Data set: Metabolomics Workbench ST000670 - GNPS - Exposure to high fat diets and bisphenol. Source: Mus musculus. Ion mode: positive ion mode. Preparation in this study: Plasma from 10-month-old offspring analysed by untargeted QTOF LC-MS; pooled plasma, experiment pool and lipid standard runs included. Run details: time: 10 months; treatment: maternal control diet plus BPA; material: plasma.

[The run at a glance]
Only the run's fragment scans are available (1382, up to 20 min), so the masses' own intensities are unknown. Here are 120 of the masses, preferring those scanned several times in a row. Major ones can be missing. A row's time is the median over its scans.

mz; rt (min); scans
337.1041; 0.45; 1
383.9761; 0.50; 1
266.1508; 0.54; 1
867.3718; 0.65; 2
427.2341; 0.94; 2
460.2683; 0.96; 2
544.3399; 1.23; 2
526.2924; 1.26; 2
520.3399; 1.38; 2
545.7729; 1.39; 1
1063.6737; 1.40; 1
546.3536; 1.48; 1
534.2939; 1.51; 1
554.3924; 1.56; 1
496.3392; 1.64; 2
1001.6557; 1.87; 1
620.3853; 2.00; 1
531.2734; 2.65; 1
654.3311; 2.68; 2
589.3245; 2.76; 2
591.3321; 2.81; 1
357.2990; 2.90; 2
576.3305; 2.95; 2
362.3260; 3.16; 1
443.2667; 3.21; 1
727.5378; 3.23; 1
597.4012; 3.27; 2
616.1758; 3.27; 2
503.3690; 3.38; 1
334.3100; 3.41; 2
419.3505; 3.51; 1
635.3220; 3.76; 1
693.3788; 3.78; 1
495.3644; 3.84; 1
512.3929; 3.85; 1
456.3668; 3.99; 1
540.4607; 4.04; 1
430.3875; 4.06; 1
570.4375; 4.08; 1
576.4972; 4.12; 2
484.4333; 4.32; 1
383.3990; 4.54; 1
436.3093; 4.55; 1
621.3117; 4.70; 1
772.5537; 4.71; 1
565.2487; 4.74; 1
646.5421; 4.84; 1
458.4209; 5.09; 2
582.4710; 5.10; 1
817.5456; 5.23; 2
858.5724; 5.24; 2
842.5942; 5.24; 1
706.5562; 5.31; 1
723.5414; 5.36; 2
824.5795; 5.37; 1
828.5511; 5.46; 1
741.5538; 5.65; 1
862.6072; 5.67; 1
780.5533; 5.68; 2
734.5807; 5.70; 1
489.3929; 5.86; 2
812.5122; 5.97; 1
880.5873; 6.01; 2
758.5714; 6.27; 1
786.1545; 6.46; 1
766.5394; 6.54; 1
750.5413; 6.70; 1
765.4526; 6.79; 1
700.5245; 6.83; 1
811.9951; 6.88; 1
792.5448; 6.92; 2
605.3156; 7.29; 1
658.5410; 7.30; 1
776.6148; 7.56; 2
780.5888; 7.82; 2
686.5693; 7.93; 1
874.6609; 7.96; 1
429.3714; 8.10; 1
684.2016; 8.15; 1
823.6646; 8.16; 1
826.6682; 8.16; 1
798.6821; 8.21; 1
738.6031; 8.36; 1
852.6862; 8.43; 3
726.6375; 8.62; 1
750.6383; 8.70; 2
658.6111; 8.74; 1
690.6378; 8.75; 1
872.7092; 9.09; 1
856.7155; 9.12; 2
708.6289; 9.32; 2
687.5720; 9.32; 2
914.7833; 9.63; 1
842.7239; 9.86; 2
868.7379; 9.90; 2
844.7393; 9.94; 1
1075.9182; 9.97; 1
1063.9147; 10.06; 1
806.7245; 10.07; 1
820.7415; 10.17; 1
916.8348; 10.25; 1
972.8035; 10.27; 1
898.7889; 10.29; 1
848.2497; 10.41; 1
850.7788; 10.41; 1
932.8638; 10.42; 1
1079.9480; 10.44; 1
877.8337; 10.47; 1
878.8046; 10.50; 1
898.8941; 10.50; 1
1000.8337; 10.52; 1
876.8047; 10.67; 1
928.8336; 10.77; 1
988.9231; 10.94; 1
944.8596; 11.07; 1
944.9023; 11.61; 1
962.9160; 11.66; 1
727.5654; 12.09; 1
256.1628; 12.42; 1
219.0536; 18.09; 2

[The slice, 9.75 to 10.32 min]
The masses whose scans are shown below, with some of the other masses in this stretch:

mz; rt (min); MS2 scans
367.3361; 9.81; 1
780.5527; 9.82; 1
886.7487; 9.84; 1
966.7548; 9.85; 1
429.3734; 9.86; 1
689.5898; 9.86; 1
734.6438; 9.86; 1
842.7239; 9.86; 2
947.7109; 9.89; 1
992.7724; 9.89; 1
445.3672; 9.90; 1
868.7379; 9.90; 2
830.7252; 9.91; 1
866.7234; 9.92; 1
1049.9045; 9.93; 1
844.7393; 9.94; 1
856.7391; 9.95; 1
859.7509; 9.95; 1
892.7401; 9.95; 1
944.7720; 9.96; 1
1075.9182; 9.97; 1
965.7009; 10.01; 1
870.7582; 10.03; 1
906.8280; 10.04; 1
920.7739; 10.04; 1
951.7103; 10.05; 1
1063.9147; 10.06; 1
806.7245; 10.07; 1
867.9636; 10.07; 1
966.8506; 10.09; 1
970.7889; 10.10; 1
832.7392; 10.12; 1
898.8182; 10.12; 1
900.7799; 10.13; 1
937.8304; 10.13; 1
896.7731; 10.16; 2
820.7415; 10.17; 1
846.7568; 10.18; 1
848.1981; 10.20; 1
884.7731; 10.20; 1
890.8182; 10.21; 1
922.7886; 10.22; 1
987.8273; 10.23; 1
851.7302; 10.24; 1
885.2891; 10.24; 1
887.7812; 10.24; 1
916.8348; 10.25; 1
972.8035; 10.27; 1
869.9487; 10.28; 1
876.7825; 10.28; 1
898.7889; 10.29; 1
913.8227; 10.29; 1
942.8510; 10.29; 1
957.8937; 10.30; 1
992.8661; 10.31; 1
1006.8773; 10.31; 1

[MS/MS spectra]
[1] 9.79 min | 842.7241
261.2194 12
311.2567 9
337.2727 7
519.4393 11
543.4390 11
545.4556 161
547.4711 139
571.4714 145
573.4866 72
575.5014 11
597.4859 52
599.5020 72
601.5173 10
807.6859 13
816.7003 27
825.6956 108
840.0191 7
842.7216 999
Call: Level 3: TG 50:5 | C53H92O6 | [M+NH4]+. Sum composition; the individual chains are not resolved.
Fragment ions: m/z 261.2194 C18H29O+; m/z 311.2567 C19H35O3+; m/z 337.2727 C21H37O3+; m/z 519.4393 C33H59O4+; m/z 543.4390 C35H59O4+; m/z 545.4556 C35H61O4+; m/z 547.4711 C35H63O4+; m/z 571.4714 C37H63O4+; m/z 573.4866 C37H65O4+; m/z 575.5014 C37H67O4+; m/z 597.4859 C39H65O4+; m/z 599.5020 C39H67O4+; m/z 601.5173 C39H69O4+; m/z 807.6859 C53H91O5+ loss of H2O + NH3; m/z 816.7003 C51H94NO6+ loss of C2H2; m/z 825.6956 C53H93O6+ loss of NH3; m/z 842.7216 precursor

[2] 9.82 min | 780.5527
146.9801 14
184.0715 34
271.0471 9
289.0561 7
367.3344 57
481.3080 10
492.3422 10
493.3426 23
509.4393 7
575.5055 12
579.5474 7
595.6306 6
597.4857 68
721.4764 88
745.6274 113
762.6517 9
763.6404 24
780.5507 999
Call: Best ion formula, uncertain: C42H80NNaO8P+. Class: Glycerophospholipids. A better scan would help confirm this.
Fragment ions: m/z 721.4764 C39H71NaO8P+ loss of C3H9N; m/z 780.5507 precursor

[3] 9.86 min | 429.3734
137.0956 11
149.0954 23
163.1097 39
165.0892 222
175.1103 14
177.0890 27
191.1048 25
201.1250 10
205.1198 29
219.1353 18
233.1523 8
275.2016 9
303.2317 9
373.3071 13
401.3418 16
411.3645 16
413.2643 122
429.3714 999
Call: Composition C29H49O2+; not identified further. Class: Prenol lipids.
Fragment ions: m/z 137.0956 C9H13O+; m/z 149.0954 C10H13O+; m/z 165.0892 C10H13O2+; m/z 175.1103 C12H15O+; m/z 177.0890 C11H13O2+; m/z 191.1048 C12H15O2+; m/z 201.1250 C14H17O+; m/z 275.2016 C18H27O2+; m/z 303.2317 C20H31O2+; m/z 373.3071 C25H41O2+ loss of C4H8; m/z 401.3418 C27H45O2+ loss of C2H4; m/z 411.3645 C29H47O+ loss of H2O; m/z 429.3714 precursor
Possible structures (probability): Cc1c(C)c2c(c(C)c1O)C=CC(C)(CCCC(C)CCCC(C)CCCC(C)C)O2 as [M+H]+, p=0.12; Tocopherylquinone, CC1=C(C)C(=O)C(CCC(C)(O)CCCC(C)CCCC(C)CCCC(C)C)=C(C)C1=O as [M+H-H2O]+, p=0.09; Cc1c(C)c2c(c(C)c1O)CCC(C)(CCCC(C)CCCC(C)CCCC(C)(C)O)O2 as [M+H-H2O]+, p=0.04; 13-hydroxy-alpha-tocopherol, Cc1c(C)c2c(c(C)c1O)CCC(C)(CCCC(C)CCCC(C)CCCC(C)CO)O2 as [M+H-H2O]+, p=0.03; other, p=0.72

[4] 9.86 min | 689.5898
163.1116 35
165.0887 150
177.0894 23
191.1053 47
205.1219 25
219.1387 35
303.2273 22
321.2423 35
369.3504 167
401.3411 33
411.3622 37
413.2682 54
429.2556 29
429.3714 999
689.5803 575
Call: Likely the lipid CE 20:4;O (C47H76O3, [M+H]+).
Fragment ions: m/z 191.1053 C12H15O2+; m/z 369.3504 C27H45+; m/z 429.3714 C29H49O2+; m/z 689.5803 precursor

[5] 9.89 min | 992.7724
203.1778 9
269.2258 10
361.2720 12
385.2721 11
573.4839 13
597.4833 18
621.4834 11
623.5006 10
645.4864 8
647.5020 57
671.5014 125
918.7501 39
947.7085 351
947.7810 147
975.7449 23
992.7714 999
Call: [M+NH4]+ of TG 62:14, C65H98O6 (rule-based lipid annotation).
Fragment ions: m/z 597.4833 C39H65O4+; m/z 647.5020 C43H67O4+; m/z 671.5014 C45H67O4+; m/z 947.7085 C63H95O6+ loss of C2H7N; m/z 975.7449 C65H99O6+ loss of NH3; m/z 992.7714 precursor

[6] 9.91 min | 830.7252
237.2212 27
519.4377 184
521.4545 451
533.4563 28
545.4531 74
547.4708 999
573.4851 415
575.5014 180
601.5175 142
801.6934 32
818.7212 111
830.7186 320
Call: Level 3: TG 49:4 | C52H92O6 | [M+NH4]+.
Fragment ions: m/z 519.4377 C33H59O4+; m/z 521.4545 C33H61O4+; m/z 545.4531 C35H61O4+; m/z 547.4708 C35H63O4+; m/z 573.4851 C37H65O4+; m/z 575.5014 C37H67O4+; m/z 601.5175 C39H69O4+; m/z 830.7186 precursor

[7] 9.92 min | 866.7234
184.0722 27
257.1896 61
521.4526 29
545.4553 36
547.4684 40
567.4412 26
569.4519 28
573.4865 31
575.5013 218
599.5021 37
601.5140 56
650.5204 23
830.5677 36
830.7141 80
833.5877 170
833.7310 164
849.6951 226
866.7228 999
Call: Composition C53H97NNaO6+; not identified further. Another ion of the same compound would help confirm this.
Fragment ions: m/z 567.4412 C35H60NaO4+; m/z 849.6951 C53H94NaO6+ loss of NH3; m/z 866.7228 precursor

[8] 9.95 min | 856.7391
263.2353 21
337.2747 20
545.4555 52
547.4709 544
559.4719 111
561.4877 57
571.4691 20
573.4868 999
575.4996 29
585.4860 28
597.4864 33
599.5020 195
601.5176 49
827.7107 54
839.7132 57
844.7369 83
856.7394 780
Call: Likely formula C54H94O6 ([M+NH4]+, ion C54H98NO6+). Class: Glycerolipids.
Fragment ions: m/z 545.4555 C35H61O4+; m/z 547.4709 C35H63O4+; m/z 559.4719 C36H63O4+; m/z 561.4877 C36H65O4+; m/z 573.4868 C37H65O4+; m/z 599.5020 C39H67O4+; m/z 601.5176 C39H69O4+; m/z 827.7107 C53H95O6+ loss of CH3N; m/z 839.7132 C54H95O6+ loss of NH3; m/z 856.7394 precursor

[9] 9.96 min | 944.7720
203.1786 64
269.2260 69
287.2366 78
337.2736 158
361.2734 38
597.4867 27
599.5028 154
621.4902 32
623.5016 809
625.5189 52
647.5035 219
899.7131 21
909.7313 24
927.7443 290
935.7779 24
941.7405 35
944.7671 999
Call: Level 3: TG 58:10 | C61H98O6 | [M+NH4]+.
Fragment ions: m/z 203.1786 C15H23+; m/z 269.2260 C20H29+; m/z 287.2366 C20H31O+; m/z 337.2736 C21H37O3+; m/z 361.2734 C23H37O3+; m/z 599.5028 C39H67O4+; m/z 623.5016 C41H67O4+; m/z 625.5189 C41H69O4+; m/z 647.5035 C43H67O4+; m/z 927.7443 C61H99O6+ loss of NH3; m/z 944.7671 precursor

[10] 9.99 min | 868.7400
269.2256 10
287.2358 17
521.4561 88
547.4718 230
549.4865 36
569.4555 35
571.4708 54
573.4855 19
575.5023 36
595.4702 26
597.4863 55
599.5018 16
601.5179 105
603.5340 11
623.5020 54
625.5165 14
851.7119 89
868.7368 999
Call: [M+NH4]+ of TG 52:6, C55H94O6 (rule-based lipid annotation).
Fragment ions: m/z 269.2256 C20H29+; m/z 287.2358 C20H31O+; m/z 521.4561 C33H61O4+; m/z 547.4718 C35H63O4+; m/z 549.4865 C35H65O4+; m/z 569.4555 C37H61O4+; m/z 571.4708 C37H63O4+; m/z 573.4855 C37H65O4+; m/z 575.5023 C37H67O4+; m/z 595.4702 C39H63O4+; m/z 597.4863 C39H65O4+; m/z 599.5018 C39H67O4+; m/z 601.5179 C39H69O4+; m/z 603.5340 C39H71O4+; m/z 623.5020 C41H67O4+; m/z 625.5165 C41H69O4+; m/z 851.7119 C55H95O6+ loss of NH3; m/z 868.7368 precursor

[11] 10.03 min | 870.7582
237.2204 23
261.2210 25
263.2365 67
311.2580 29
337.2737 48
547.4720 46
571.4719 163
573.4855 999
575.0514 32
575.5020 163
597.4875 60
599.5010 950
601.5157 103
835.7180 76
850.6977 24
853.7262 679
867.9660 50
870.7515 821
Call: Lipid: TG 52:5 (C55H96O6, [M+NH4]+). Sum composition; the individual chains are not resolved.
Fragment ions: m/z 263.2365 C18H31O+; m/z 337.2737 C21H37O3+; m/z 547.4720 C35H63O4+; m/z 571.4719 C37H63O4+; m/z 573.4855 C37H65O4+; m/z 575.5020 C37H67O4+; m/z 597.4875 C39H65O4+; m/z 599.5010 C39H67O4+; m/z 601.5157 C39H69O4+; m/z 835.7180 C55H95O5+ loss of H2O + NH3; m/z 853.7262 C55H97O6+ loss of NH3; m/z 870.7515 precursor

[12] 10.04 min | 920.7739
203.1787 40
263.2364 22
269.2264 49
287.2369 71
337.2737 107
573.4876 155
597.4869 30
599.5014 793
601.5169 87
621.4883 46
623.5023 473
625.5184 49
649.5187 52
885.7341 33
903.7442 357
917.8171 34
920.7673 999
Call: Level 3: TG 56:8 | C59H98O6 | [M+NH4]+. Only the total of carbons and double bonds is known.
Fragment ions: m/z 203.1787 C15H23+; m/z 269.2264 C20H29+; m/z 287.2369 C20H31O+; m/z 337.2737 C21H37O3+; m/z 573.4876 C37H65O4+; m/z 599.5014 C39H67O4+; m/z 601.5169 C39H69O4+; m/z 621.4883 C41H65O4+; m/z 623.5023 C41H67O4+; m/z 625.5184 C41H69O4+; m/z 649.5187 C43H69O4+; m/z 885.7341 C59H97O5+ loss of H2O + NH3; m/z 903.7442 C59H99O6+ loss of NH3; m/z 920.7673 precursor

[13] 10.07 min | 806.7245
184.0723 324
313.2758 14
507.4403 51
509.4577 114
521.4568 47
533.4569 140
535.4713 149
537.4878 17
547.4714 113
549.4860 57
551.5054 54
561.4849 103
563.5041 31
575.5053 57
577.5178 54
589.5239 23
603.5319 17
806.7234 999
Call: triacylglycerol; TG 47:2; C50H92O6; [M+NH4]+. Sum composition; the individual chains are not resolved.
Fragment ions: m/z 507.4403 C32H59O4+; m/z 509.4577 C32H61O4+; m/z 521.4568 C33H61O4+; m/z 533.4569 C34H61O4+; m/z 535.4713 C34H63O4+; m/z 537.4878 C34H65O4+; m/z 547.4714 C35H63O4+; m/z 549.4860 C35H65O4+; m/z 551.5054 C35H67O4+; m/z 561.4849 C36H65O4+; m/z 563.5041 C36H67O4+; m/z 575.5053 C37H67O4+; m/z 577.5178 C37H69O4+; m/z 603.5319 C39H71O4+; m/z 806.7234 precursor

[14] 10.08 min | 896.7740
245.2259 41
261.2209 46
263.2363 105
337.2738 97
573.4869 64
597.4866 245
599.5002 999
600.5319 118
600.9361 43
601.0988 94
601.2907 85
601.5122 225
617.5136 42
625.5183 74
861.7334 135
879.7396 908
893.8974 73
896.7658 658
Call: Level 3: TG 54:6 | C57H98O6 | [M+NH4]+.
Fragment ions: m/z 245.2259 C18H29+; m/z 261.2209 C18H29O+; m/z 263.2363 C18H31O+; m/z 337.2738 C21H37O3+; m/z 573.4869 C37H65O4+; m/z 597.4866 C39H65O4+; m/z 599.5002 C39H67O4+; m/z 600.5319 C39H70NO3+; m/z 601.5122 C39H69O4+; m/z 617.5136 C39H69O5+; m/z 625.5183 C41H69O4+; m/z 861.7334 C57H97O5+ loss of H2O + NH3; m/z 879.7396 C57H99O6+ loss of NH3; m/z 896.7658 precursor

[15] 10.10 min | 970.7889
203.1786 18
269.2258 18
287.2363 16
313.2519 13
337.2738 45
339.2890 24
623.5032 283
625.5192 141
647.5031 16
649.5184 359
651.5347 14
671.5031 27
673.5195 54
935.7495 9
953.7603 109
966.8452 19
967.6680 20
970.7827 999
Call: [M+NH4]+ of TG 60:11, C63H100O6 (rule-based lipid annotation).
Fragment ions: m/z 203.1786 C15H23+; m/z 269.2258 C20H29+; m/z 287.2363 C20H31O+; m/z 337.2738 C21H37O3+; m/z 339.2890 C21H39O3+; m/z 623.5032 C41H67O4+; m/z 625.5192 C41H69O4+; m/z 647.5031 C43H67O4+; m/z 649.5184 C43H69O4+; m/z 671.5031 C45H67O4+; m/z 673.5195 C45H69O4+; m/z 953.7603 C63H101O6+ loss of NH3; m/z 970.7827 precursor

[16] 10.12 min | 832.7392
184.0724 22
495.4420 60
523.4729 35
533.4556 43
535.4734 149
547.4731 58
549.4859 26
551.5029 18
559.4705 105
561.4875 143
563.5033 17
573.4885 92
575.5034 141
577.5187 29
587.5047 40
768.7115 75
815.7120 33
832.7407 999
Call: Composition C52H98NO6+; not identified further. Class: Glycerolipids.
Fragment ions: m/z 495.4420 C31H59O4+; m/z 523.4729 C33H63O4+; m/z 533.4556 C34H61O4+; m/z 535.4734 C34H63O4+; m/z 547.4731 C35H63O4+; m/z 549.4859 C35H65O4+; m/z 551.5029 C35H67O4+; m/z 559.4705 C36H63O4+; m/z 561.4875 C36H65O4+; m/z 563.5033 C36H67O4+; m/z 573.4885 C37H65O4+; m/z 575.5034 C37H67O4+; m/z 577.5187 C37H69O4+; m/z 587.5047 C38H67O4+; m/z 768.7115 C47H94NO6+ loss of C5H4; m/z 815.7120 C52H95O6+ loss of NH3; m/z 832.7407 precursor

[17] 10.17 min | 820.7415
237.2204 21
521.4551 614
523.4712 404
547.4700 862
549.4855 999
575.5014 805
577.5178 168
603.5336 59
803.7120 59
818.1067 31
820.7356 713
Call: Lipid: TG 48:2 (C51H94O6, [M+NH4]+).
Fragment ions: m/z 521.4551 C33H61O4+; m/z 523.4712 C33H63O4+; m/z 547.4700 C35H63O4+; m/z 549.4855 C35H65O4+; m/z 575.5014 C37H67O4+; m/z 577.5178 C37H69O4+; m/z 603.5336 C39H71O4+; m/z 803.7120 C51H95O6+ loss of NH3; m/z 820.7356 precursor

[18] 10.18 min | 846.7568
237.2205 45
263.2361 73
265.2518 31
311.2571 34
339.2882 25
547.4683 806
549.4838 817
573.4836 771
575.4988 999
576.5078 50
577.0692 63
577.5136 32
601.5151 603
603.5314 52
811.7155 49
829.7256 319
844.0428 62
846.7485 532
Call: Level 3: TG 50:3 | C53H96O6 | [M+NH4]+.
Fragment ions: m/z 237.2205 C16H29O+; m/z 263.2361 C18H31O+; m/z 547.4683 C35H63O4+; m/z 549.4838 C35H65O4+; m/z 573.4836 C37H65O4+; m/z 575.4988 C37H67O4+; m/z 601.5151 C39H69O4+; m/z 603.5314 C39H71O4+; m/z 811.7155 C53H95O5+ loss of H2O + NH3; m/z 829.7256 C53H97O6+ loss of NH3; m/z 846.7485 precursor

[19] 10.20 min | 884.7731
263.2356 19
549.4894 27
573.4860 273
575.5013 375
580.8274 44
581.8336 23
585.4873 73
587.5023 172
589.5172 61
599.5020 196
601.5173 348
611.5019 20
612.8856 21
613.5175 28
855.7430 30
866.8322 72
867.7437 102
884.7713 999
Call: [M+NH4]+ of TG 53:5, C56H98O6 (rule-based lipid annotation).
Fragment ions: m/z 263.2356 C18H31O+; m/z 549.4894 C35H65O4+; m/z 573.4860 C37H65O4+; m/z 575.5013 C37H67O4+; m/z 585.4873 C38H65O4+; m/z 587.5023 C38H67O4+; m/z 589.5172 C38H69O4+; m/z 599.5020 C39H67O4+; m/z 601.5173 C39H69O4+; m/z 611.5019 C40H67O4+; m/z 613.5175 C40H69O4+; m/z 855.7430 C55H99O6+ loss of CH3N; m/z 867.7437 C56H99O6+ loss of NH3; m/z 884.7713 precursor

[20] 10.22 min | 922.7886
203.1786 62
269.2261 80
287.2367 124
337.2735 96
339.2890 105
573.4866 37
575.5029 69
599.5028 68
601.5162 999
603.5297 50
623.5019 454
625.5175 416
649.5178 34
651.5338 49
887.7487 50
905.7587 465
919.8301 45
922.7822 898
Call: triacylglycerol; TG 56:7; C59H100O6; [M+NH4]+. Only the total of carbons and double bonds is known.
Fragment ions: m/z 203.1786 C15H23+; m/z 269.2261 C20H29+; m/z 287.2367 C20H31O+; m/z 337.2735 C21H37O3+; m/z 339.2890 C21H39O3+; m/z 575.5029 C37H67O4+; m/z 599.5028 C39H67O4+; m/z 601.5162 C39H69O4+; m/z 603.5297 C39H71O4+; m/z 623.5019 C41H67O4+; m/z 625.5175 C41H69O4+; m/z 651.5338 C43H71O4+; m/z 887.7487 C59H99O5+ loss of H2O + NH3; m/z 905.7587 C59H101O6+ loss of NH3; m/z 922.7822 precursor

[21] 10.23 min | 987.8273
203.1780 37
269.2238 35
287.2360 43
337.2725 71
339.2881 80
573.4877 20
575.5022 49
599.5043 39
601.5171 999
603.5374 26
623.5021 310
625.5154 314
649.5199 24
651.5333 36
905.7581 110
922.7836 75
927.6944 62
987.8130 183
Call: Best ion formula, uncertain: C63H112NaO6+.

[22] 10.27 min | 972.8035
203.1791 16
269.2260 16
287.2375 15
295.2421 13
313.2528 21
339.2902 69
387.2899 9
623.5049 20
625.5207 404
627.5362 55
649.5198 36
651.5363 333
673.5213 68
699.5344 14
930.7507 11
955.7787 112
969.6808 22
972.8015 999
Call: Level 3: TG 60:10 | C63H102O6 | [M+NH4]+.
Fragment ions: m/z 313.2528 C22H33O+; m/z 339.2902 C21H39O3+; m/z 623.5049 C41H67O4+; m/z 625.5207 C41H69O4+; m/z 627.5362 C41H71O4+; m/z 649.5198 C43H69O4+; m/z 651.5363 C43H71O4+; m/z 673.5213 C45H69O4+; m/z 955.7787 C63H103O6+ loss of NH3; m/z 972.8015 precursor

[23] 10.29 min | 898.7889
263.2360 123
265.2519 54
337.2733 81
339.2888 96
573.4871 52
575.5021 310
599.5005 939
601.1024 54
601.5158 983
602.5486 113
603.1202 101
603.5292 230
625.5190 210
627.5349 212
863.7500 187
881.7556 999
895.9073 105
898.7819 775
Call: Lipid: TG 54:5 (C57H100O6, [M+NH4]+).
Fragment ions: m/z 263.2360 C18H31O+; m/z 265.2519 C18H33O+; m/z 337.2733 C21H37O3+; m/z 339.2888 C21H39O3+; m/z 573.4871 C37H65O4+; m/z 575.5021 C37H67O4+; m/z 599.5005 C39H67O4+; m/z 601.5158 C39H69O4+; m/z 602.5486 C39H72NO3+; m/z 603.5292 C39H71O4+; m/z 625.5190 C41H69O4+; m/z 627.5349 C41H71O4+; m/z 863.7500 C57H99O5+ loss of H2O + NH3; m/z 881.7556 C57H101O6+ loss of NH3; m/z 898.7819 precursor

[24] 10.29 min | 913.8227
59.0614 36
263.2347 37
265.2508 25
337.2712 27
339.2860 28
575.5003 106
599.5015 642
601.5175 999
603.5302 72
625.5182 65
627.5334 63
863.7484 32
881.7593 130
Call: Likely formula C59H108O6 ([M+H]+, ion C59H109O6+). Class: Glycerolipids.
Fragment ions: m/z 575.5003 C37H67O4+; m/z 599.5015 C39H67O4+; m/z 601.5175 C39H69O4+; m/z 603.5302 C39H71O4+; m/z 627.5334 C41H71O4+

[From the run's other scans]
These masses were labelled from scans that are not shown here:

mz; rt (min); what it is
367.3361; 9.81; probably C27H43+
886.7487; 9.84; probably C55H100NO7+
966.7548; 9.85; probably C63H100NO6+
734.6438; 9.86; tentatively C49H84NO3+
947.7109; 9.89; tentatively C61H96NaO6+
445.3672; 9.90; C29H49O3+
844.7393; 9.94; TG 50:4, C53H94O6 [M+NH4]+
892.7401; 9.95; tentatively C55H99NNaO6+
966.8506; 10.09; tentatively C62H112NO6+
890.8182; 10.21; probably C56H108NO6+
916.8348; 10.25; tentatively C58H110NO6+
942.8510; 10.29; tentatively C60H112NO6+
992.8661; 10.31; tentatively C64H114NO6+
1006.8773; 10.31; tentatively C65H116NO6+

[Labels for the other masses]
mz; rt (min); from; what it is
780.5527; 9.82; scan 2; tentatively C42H80NNaO8P+
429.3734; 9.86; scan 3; C29H49O2+
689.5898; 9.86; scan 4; likely CE 20:4;O, C47H76O3 [M+H]+
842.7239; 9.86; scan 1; TG 50:5, C53H92O6 [M+NH4]+
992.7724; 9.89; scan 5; TG 62:14, C65H98O6 [M+NH4]+
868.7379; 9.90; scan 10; TG 52:6, C55H94O6 [M+NH4]+
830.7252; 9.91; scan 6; TG 49:4, C52H92O6 [M+NH4]+
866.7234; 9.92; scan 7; probably C53H97NNaO6+
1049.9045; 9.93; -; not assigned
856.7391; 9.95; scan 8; probably C54H94O6 [M+NH4]+
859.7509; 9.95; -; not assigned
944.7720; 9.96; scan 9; TG 58:10, C61H98O6 [M+NH4]+
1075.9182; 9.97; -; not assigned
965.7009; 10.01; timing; probably [M+K]+ of the molecule that gives 944.7720 (TG 58:10)
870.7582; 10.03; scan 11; TG 52:5, C55H96O6 [M+NH4]+
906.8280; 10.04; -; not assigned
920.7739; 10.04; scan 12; TG 56:8, C59H98O6 [M+NH4]+
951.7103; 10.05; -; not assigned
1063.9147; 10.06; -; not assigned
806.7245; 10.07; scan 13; TG 47:2, C50H92O6 [M+NH4]+
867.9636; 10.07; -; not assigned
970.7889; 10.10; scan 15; TG 60:11, C63H100O6 [M+NH4]+
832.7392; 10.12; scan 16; C52H98NO6+
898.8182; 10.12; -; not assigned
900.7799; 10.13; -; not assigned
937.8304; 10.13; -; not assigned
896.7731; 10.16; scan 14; TG 54:6, C57H98O6 [M+NH4]+
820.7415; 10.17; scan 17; TG 48:2, C51H94O6 [M+NH4]+
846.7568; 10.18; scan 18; TG 50:3, C53H96O6 [M+NH4]+
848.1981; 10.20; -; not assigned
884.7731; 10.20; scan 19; TG 53:5, C56H98O6 [M+NH4]+
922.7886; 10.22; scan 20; TG 56:7, C59H100O6 [M+NH4]+
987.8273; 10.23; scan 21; tentatively C63H112NaO6+
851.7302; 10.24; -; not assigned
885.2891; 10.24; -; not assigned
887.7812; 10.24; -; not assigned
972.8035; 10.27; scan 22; TG 60:10, C63H102O6 [M+NH4]+
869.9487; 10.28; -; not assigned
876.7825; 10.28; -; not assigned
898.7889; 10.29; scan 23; TG 54:5, C57H100O6 [M+NH4]+
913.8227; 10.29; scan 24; probably C59H108O6 [M+H]+
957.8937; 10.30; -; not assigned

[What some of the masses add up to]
- At 9.96 min, 2 masses probably come from one molecule, TG 58:10 (C61H98O6): 944.7720 [M+NH4]+ and 965.7009 [M+K]+.